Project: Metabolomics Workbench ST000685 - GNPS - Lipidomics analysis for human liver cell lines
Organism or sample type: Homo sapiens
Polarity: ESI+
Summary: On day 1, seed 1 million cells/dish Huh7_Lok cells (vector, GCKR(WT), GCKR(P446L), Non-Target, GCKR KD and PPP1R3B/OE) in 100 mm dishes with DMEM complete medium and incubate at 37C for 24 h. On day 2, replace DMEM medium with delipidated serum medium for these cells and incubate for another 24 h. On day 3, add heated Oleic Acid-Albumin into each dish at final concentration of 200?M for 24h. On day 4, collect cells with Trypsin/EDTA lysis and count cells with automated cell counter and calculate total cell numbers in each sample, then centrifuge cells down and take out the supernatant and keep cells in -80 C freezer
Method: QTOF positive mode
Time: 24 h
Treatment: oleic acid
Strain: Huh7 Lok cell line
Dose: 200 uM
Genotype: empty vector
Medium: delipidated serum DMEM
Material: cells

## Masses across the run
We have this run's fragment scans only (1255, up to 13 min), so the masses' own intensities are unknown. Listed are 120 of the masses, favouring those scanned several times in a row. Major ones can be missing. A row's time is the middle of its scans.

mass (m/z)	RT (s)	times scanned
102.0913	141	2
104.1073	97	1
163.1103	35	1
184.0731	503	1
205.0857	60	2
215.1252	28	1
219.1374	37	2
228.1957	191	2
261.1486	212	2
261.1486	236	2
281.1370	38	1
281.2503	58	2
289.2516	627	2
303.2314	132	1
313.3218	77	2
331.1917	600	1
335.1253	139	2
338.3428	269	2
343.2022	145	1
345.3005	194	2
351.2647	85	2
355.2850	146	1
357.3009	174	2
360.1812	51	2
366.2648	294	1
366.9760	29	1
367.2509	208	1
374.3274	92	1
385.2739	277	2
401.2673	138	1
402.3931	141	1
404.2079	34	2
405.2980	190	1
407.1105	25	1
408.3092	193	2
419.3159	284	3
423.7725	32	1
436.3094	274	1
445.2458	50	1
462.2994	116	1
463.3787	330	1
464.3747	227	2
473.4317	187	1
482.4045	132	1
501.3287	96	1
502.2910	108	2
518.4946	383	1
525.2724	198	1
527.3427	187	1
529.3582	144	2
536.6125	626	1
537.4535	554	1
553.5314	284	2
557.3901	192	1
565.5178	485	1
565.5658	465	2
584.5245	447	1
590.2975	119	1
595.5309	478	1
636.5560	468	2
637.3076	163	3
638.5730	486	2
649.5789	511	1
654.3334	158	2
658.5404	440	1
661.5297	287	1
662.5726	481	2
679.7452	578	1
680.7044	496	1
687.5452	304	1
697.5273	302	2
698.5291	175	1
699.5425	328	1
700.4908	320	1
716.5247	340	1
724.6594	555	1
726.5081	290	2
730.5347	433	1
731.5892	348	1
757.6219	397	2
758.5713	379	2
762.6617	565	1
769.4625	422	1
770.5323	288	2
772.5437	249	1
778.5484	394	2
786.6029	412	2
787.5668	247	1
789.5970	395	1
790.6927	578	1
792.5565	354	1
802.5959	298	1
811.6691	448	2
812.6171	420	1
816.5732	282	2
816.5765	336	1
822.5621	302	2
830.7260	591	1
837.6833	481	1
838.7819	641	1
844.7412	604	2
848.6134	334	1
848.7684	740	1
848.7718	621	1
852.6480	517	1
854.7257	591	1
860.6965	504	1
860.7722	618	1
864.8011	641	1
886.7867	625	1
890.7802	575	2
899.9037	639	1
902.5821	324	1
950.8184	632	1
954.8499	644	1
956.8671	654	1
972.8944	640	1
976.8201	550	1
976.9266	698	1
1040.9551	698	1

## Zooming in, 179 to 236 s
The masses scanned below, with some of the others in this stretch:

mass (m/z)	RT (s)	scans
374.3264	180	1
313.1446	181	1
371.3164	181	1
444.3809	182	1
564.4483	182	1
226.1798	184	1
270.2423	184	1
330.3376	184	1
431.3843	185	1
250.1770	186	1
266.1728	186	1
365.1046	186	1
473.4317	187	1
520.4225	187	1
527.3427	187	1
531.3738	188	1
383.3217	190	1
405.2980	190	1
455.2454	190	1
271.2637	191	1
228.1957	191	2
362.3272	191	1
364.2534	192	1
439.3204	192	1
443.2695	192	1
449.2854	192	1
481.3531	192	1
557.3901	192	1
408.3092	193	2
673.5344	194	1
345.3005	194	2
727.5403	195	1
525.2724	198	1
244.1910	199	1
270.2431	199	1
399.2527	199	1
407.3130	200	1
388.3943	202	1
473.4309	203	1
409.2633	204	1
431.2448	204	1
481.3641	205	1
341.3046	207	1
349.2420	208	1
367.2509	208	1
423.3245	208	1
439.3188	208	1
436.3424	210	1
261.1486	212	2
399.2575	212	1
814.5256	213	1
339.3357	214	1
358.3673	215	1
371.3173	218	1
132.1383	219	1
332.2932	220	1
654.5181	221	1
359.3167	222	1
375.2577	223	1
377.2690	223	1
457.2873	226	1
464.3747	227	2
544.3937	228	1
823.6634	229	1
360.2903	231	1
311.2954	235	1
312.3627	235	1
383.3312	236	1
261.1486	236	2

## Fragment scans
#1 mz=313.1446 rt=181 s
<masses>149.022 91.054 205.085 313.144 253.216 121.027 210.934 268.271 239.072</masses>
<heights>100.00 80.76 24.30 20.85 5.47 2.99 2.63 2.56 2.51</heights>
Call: [M+H]+ of C19H20O4; a weak lead is Benzyl butyl phthalate, CCCCOC(=O)c1ccccc1C(=O)OCc1ccccc1 or something close to it. Estimated probability 0.51. Likely class: Benzene and substituted derivatives.
Assigned peaks: 91.054 C7H7+; 149.022 C8H5O3+; 205.085 C12H13O3+; 313.144 C19H21O4+ (precursor)

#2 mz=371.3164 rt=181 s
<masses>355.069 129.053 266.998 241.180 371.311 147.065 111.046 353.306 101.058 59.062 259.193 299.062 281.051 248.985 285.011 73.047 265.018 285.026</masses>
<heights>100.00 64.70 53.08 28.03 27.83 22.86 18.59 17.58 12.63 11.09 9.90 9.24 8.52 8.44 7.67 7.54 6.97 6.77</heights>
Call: The ion is C22H43O4+. A better scan would help confirm this.

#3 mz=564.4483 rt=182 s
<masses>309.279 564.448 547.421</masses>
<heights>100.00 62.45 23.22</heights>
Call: Likely CCCCCCCCC=CCCCCCCCC(=O)OCCOCCOCCOCCOCCOCCO or a close isomer (C30H58O8, [M+NH4]+). Estimated probability 0.74. Likely class: Fatty Acyls.
Assigned peaks: 309.279 C20H37O2+; 547.421 C30H59O8+ (loss of NH3); 564.448 C30H62NO8+ (precursor)

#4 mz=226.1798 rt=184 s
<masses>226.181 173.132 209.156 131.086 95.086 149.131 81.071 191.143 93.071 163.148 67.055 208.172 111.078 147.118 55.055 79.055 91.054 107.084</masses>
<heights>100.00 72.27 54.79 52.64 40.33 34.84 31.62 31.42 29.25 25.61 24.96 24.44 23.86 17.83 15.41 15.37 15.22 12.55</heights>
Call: The ion is C13H24NO2+. Estimated probability 1.00.
Assigned peaks: 55.055 C4H7+; 67.055 C5H7+; 81.071 C6H9+; 91.054 C7H7+; 95.086 C7H11+; 107.084 C8H11+; 131.086 C10H11+; 147.118 C11H15+; 149.131 C11H17+ (loss of C2H7NO2); 163.148 C12H19+ (loss of CH5NO2); 173.132 C13H17+ (loss of 2 H2O + NH3); 191.143 C13H19O+ (loss of H2O + NH3); 226.181 C13H24NO2+ (precursor)

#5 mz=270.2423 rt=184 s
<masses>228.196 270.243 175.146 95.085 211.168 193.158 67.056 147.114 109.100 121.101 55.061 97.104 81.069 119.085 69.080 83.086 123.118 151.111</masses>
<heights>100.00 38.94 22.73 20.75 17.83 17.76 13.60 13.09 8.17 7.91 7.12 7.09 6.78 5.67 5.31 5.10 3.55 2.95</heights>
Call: The ion is C16H32NO2+. Estimated probability 0.98.
Assigned peaks: 81.069 C6H9+; 83.086 C6H11+; 95.085 C7H11+; 109.100 C8H13+; 119.085 C9H11+; 121.101 C9H13+; 193.158 C13H21O+; 211.168 C13H23O2+ (loss of C3H9N); 228.196 C13H26NO2+ (loss of C3H6); 270.243 C16H32NO2+ (precursor)

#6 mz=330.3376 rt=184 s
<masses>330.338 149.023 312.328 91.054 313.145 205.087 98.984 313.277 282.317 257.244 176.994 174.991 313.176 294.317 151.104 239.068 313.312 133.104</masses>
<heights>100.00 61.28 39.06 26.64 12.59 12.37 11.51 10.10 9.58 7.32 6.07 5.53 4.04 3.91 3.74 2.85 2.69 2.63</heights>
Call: Ion formula probably C20H44NO2+.

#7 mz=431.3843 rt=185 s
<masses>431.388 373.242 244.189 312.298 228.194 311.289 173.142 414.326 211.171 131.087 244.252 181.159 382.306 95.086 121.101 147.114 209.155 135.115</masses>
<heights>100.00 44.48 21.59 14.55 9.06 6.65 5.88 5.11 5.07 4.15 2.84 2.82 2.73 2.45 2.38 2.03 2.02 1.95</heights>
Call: Low-mass fragments fit 121.101 C9H13+, 95.086 C7H11+. No confident formula. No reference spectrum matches.

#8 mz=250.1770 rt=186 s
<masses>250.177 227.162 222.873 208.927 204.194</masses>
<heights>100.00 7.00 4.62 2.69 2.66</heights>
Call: The ion is C13H25NNaO2+. Another ion of the same compound would help confirm this.

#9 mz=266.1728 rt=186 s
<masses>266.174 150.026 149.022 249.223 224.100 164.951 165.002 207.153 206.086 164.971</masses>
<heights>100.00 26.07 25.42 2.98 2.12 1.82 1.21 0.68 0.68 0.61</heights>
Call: The ion is C13H25NNaO3+. Another ion of the same compound would help confirm this.

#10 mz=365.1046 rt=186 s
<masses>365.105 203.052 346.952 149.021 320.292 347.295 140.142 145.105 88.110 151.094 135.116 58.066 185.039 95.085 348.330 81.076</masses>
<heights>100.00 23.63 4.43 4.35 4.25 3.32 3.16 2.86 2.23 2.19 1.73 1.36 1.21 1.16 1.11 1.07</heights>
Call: Likely formula C12H22O11 ([M+Na]+, ion C12H22NaO11+). Estimated probability 0.71. Likely class: Organooxygen compounds.
Assigned peaks: 95.085 C7H11+; 135.116 C10H15+; 203.052 C6H12NaO6+; 365.105 C12H22NaO11+ (precursor)

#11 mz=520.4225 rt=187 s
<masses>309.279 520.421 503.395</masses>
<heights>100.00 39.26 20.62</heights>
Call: Likely formula C28H54O7 ([M+NH4]+, ion C28H58NO7+). Some main peaks are unassigned, so the spectrum may be mixed.

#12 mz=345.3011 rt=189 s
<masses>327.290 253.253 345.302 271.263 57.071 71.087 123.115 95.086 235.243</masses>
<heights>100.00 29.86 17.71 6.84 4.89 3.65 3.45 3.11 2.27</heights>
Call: The ion is C20H41O4+. Estimated probability 1.00. Likely class: Glycerolipids.
Assigned peaks: 253.253 C17H33O+ (loss of C3H8O3); 271.263 C17H35O2+ (loss of C3H6O2); 327.290 C20H39O3+ (loss of H2O); 345.302 C20H41O4+ (precursor)

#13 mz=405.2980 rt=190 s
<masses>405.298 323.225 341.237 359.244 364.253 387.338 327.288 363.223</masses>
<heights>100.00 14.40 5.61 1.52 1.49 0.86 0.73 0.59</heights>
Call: Ion formula probably C23H42NaO4+. Another ion of the same compound would help confirm this.

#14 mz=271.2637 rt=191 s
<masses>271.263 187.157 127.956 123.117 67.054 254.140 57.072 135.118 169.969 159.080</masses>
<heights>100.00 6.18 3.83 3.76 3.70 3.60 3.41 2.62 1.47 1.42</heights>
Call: Ion formula probably C17H35O2+. A better scan would help confirm this.

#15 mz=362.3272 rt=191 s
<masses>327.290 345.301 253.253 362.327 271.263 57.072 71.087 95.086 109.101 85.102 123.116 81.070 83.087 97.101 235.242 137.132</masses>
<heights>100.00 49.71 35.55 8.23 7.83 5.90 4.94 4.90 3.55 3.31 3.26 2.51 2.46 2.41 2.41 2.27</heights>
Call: Probably MG 17:0, C20H40O4, as [M+NH4]+. Estimated probability 0.83.
Assigned peaks: 95.086 C7H11+; 253.253 C17H33O+; 271.263 C17H35O2+ (loss of C3H9NO2); 327.290 C20H39O3+ (loss of H2O + NH3); 345.301 C20H41O4+ (loss of NH3); 362.327 C20H44NO4+ (precursor)

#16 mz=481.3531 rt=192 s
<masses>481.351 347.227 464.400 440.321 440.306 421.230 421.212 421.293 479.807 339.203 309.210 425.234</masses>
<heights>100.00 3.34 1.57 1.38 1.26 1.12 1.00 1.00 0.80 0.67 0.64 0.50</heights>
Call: Ion formula probably C26H50NaO6+. Another ion of the same compound would help confirm this.

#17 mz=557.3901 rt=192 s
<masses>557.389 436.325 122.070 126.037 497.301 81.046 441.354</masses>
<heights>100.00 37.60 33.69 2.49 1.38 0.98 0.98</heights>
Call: Likely formula C32H53N4O2S ([M]+, ion C32H53N4O2S+). Estimated probability 0.95. Likely class: Diazines.
Chance of each structure for C32H53N4O2S [M]+: CCCCCCCCC=CCCCCCCCCCC(=O)OCCc1sc[n+](Cc2cnc(C)nc2N)c1C (in silico) 0.12; CCCCCCCCC=CCCCCCCCCCC(=O)Nc1nc(C)ncc1C[n+]1csc(CCO)c1C (in silico) 0.08; none of these 0.80
Assigned peaks: 122.070 C6H8N3+; 126.037 C6H8NS+; 436.325 C26H46NO2S+; 557.389 C32H53N4O2S+ (precursor)

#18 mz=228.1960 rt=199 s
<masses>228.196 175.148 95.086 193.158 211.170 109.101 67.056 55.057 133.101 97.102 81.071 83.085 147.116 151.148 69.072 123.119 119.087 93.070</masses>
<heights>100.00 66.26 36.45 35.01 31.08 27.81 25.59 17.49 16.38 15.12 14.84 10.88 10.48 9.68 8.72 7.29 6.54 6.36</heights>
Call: The ion is C13H26NO2+. Estimated probability 1.00. Likely class: Fatty Acyls.
Assigned peaks: 83.085 C6H11+; 93.070 C7H9+; 95.086 C7H11+; 97.102 C7H13+; 109.101 C8H13+; 133.101 C10H13+; 147.116 C11H15+; 151.148 C11H19+ (loss of C2H7NO2); 175.148 C13H19+ (loss of 2 H2O + NH3); 193.158 C13H21O+ (loss of H2O + NH3); 211.170 C13H23O2+ (loss of NH3); 228.196 C13H26NO2+ (precursor)

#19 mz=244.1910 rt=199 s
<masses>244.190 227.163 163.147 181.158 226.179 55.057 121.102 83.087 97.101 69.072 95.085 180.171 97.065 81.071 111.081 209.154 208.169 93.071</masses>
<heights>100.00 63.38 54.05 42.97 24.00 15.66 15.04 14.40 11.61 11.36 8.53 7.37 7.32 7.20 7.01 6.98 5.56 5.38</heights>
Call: Level 3: related to the [M+H]+ ion of Brassylic acid, O=C(O)CCCCCCCCCCCC(=O)O, with +HN -O (-0.9840 Da). 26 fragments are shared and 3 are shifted. Likely C13H25NO3, observed as [M+H]+. Treat the relationship as a lead only.
Assigned peaks: 81.071 C6H9+; 93.071 C7H9+; 95.085 C7H11+; 97.065 C6H9O+; 97.101 C7H13+; 111.081 C7H11O+; 121.102 C9H13+; 163.147 C12H19+; 181.158 C12H21O+ (loss of CH5NO2); 208.169 C13H22NO+ (loss of 2 H2O); 209.154 C13H21O2+ (loss of H2O + NH3); 226.179 C13H24NO2+ (loss of H2O); 227.163 C13H23O3+ (loss of NH3); 244.190 C13H26NO3+ (precursor)

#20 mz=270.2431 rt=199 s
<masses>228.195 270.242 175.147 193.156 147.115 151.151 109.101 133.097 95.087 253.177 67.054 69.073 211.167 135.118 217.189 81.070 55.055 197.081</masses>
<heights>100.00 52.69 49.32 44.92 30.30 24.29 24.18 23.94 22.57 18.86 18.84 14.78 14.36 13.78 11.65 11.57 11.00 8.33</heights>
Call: Neutral losses: C3H6 to 228.195. Low-mass fragments fit 109.101 C8H13+, 81.070 C6H9+, 67.054 C5H7+, 55.055 C4H7+. No confident formula. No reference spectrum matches.

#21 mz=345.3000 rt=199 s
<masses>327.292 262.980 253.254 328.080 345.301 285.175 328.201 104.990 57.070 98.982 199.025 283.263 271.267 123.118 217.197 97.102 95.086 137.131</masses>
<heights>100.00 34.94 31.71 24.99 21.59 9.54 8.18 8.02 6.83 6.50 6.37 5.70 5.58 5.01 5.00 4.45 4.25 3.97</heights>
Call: Elutes with scan 15, and together they fit one molecule, C20H40O4, as [M+NH4]+ there and [M+H]+ here. That would make the ion C20H41O4+.

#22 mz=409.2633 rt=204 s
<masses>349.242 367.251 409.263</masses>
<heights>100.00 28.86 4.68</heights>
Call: Neutral losses: C2H2O to 367.251, C2H4O2 to 349.242. No confident formula. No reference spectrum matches.

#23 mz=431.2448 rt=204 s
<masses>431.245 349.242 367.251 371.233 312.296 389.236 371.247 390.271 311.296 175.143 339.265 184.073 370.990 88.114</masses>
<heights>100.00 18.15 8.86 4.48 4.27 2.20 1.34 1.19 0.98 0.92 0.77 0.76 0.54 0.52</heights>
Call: Candidate ion formulas, none certain: C26H31N4O2+, score 0.21. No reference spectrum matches.

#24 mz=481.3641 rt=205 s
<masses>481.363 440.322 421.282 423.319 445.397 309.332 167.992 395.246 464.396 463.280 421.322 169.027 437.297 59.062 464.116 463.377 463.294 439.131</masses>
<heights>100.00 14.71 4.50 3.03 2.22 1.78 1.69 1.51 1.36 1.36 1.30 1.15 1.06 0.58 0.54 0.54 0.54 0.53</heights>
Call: Candidate ion formulas, none certain: C27H49N2O5+, score 0.10. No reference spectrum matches.

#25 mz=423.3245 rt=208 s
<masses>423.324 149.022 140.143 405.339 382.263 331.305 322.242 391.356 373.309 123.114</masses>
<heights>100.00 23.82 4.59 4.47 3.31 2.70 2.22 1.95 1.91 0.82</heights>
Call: The ion is C27H44NaO2+. Another ion of the same compound would help confirm this.

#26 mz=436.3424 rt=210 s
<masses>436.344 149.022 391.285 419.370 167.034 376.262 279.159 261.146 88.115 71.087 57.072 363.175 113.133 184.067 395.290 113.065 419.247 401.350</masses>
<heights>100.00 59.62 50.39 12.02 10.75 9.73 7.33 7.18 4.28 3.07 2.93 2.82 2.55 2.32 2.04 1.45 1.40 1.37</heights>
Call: Likely formula C26H42O4 ([M+NH4]+, ion C26H46NO4+). Estimated probability 0.92. Likely class: Benzene and substituted derivatives.
Assigned peaks: 113.133 C8H17+; 149.022 C8H5O3+; 167.034 C8H7O4+; 279.159 C16H23O4+; 376.262 C23H36O4+•; 391.285 C24H39O4+ (loss of C2H7N); 436.344 C26H46NO4+ (precursor)

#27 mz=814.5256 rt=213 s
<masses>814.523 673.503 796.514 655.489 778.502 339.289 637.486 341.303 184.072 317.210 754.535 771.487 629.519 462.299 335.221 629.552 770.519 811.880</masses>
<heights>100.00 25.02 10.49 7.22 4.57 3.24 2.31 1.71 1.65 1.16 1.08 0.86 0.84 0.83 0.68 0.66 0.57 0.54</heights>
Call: Neutral losses: H2O to 796.514, 2 H2O to 778.502, C2H8NO4P to 673.503. No confident formula. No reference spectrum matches.

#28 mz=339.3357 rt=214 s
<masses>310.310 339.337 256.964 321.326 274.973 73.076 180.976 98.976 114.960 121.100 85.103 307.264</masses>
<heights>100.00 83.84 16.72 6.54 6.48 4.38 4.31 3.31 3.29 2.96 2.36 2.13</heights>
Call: Candidate ion formulas, none certain: C21H43N2O+, score 0.53. If right, neutral C21H42N2O, [M+H]+. If C21H43N2O+: peaks explained: 321.326 C21H41N2+, 310.310 C20H40NO+, 73.076 C3H9N2+. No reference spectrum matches.

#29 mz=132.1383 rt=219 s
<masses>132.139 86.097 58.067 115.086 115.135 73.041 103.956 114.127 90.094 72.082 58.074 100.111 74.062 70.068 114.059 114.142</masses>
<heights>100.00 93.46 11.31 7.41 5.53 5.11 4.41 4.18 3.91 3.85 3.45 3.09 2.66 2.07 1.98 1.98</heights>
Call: Likely formula C7H17NO ([M+H]+, ion C7H18NO+). Estimated probability 0.91. Likely class: Organonitrogen compounds.
Assigned peaks: 72.082 C4H10N+ (loss of C3H8O); 86.097 C5H12N+ (loss of C2H6O); 114.127 C7H16N+ (loss of H2O); 132.139 C7H18NO+ (precursor)

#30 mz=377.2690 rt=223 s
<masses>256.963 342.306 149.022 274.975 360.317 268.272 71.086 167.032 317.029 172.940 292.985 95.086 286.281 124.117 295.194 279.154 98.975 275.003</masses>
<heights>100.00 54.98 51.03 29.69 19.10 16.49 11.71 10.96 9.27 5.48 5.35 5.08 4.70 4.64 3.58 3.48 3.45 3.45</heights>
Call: Low-mass fragments fit 95.086 C7H11+, 71.086 C5H11+. No confident formula. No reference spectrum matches.

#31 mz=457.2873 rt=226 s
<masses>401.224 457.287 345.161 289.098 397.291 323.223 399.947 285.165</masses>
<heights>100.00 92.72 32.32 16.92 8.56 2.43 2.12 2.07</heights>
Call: Likely formula C28H41O3P ([M+H]+, ion C28H42O3P+). Estimated probability 0.71.
Chance of each structure for C28H41O3P [M+H]+: CC(C)(C)c1cc(C(C)(C)C)c2op(O)oc3c(C(C)(C)C)cc(C(C)(C)C)cc3c2c1 0.27; none of these 0.73
Assigned peaks: 289.098 C16H18O3P+; 345.161 C20H26O3P+; 401.224 C24H34O3P+ (loss of C4H8); 457.287 C28H42O3P+ (precursor)

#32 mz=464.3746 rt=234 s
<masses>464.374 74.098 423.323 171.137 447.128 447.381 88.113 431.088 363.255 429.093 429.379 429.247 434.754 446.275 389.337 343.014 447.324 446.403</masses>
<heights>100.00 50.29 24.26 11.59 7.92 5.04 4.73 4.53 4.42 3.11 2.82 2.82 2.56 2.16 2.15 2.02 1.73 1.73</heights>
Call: Ion formula probably C28H50NO4+. A better scan would help confirm this.

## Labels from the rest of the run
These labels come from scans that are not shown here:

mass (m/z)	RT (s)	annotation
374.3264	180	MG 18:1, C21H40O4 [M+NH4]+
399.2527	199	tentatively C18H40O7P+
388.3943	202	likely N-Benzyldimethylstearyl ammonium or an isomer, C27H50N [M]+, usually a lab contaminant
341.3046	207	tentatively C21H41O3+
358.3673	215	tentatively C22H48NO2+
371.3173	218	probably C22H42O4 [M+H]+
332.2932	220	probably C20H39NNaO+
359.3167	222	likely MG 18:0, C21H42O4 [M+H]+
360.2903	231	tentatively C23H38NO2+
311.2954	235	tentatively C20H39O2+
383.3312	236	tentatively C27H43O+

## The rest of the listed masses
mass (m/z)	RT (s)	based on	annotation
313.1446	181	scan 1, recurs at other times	tentatively Benzyl butyl phthalate or an isomer, C19H20O4 [M+H]+, usually a lab contaminant (perhaps background, or a peak's tail)
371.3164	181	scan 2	probably C22H43O4+
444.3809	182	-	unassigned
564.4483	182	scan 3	likely CCCCCCCCC=CCCCCCCCC(=O)OCCOCCOCCOCCOCCOCCO or an isomer, C30H58O8 [M+NH4]+, usually a lab contaminant
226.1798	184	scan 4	C13H24NO2+
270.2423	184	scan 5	C16H32NO2+
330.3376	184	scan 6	tentatively C20H44NO2+
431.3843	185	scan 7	unassigned
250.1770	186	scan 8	probably C13H25NNaO2+
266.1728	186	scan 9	probably C13H25NNaO3+
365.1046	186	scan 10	probably C12H22O11 [M+Na]+
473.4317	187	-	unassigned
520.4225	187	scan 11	probably C28H54O7 [M+NH4]+ (the spectrum may be mixed), in a PEG-type series, so probably a contaminant
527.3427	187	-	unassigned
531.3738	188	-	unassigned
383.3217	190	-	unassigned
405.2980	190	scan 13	tentatively C23H42NaO4+
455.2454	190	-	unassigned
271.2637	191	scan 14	tentatively C17H35O2+
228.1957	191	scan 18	C13H26NO2+
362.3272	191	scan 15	likely MG 17:0, C20H40O4 [M+NH4]+
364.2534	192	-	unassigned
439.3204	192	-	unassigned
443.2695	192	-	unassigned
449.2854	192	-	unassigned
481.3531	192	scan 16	tentatively C26H50NaO6+
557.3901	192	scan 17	probably C32H53N4O2S [M]+
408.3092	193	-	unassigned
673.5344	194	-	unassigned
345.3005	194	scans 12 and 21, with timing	probably [M+H]+ of the molecule that gives 362.3272 (likely MG 17:0)
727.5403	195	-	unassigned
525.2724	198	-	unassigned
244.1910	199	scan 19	probably C13H25NO3 [M+H]+
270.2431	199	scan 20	unassigned
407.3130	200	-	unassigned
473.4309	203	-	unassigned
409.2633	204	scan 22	unassigned
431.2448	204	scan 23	unassigned
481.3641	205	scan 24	unassigned
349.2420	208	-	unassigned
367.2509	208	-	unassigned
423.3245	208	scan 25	probably C27H44NaO2+
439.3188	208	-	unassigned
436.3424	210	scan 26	probably C26H42O4 [M+NH4]+
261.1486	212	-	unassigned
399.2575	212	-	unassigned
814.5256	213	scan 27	unassigned
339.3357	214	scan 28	unassigned
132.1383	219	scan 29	probably C7H17NO [M+H]+
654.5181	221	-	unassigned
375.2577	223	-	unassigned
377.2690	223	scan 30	unassigned
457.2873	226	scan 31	probably C28H41O3P [M+H]+
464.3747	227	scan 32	tentatively C28H50NO4+
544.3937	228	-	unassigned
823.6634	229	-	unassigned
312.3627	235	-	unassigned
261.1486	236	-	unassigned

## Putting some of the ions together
- At 191 s, 2 masses probably come from one molecule, likely MG 17:0 (C20H40O4): 362.3272 [M+NH4]+ and 345.3005 [M+H]+.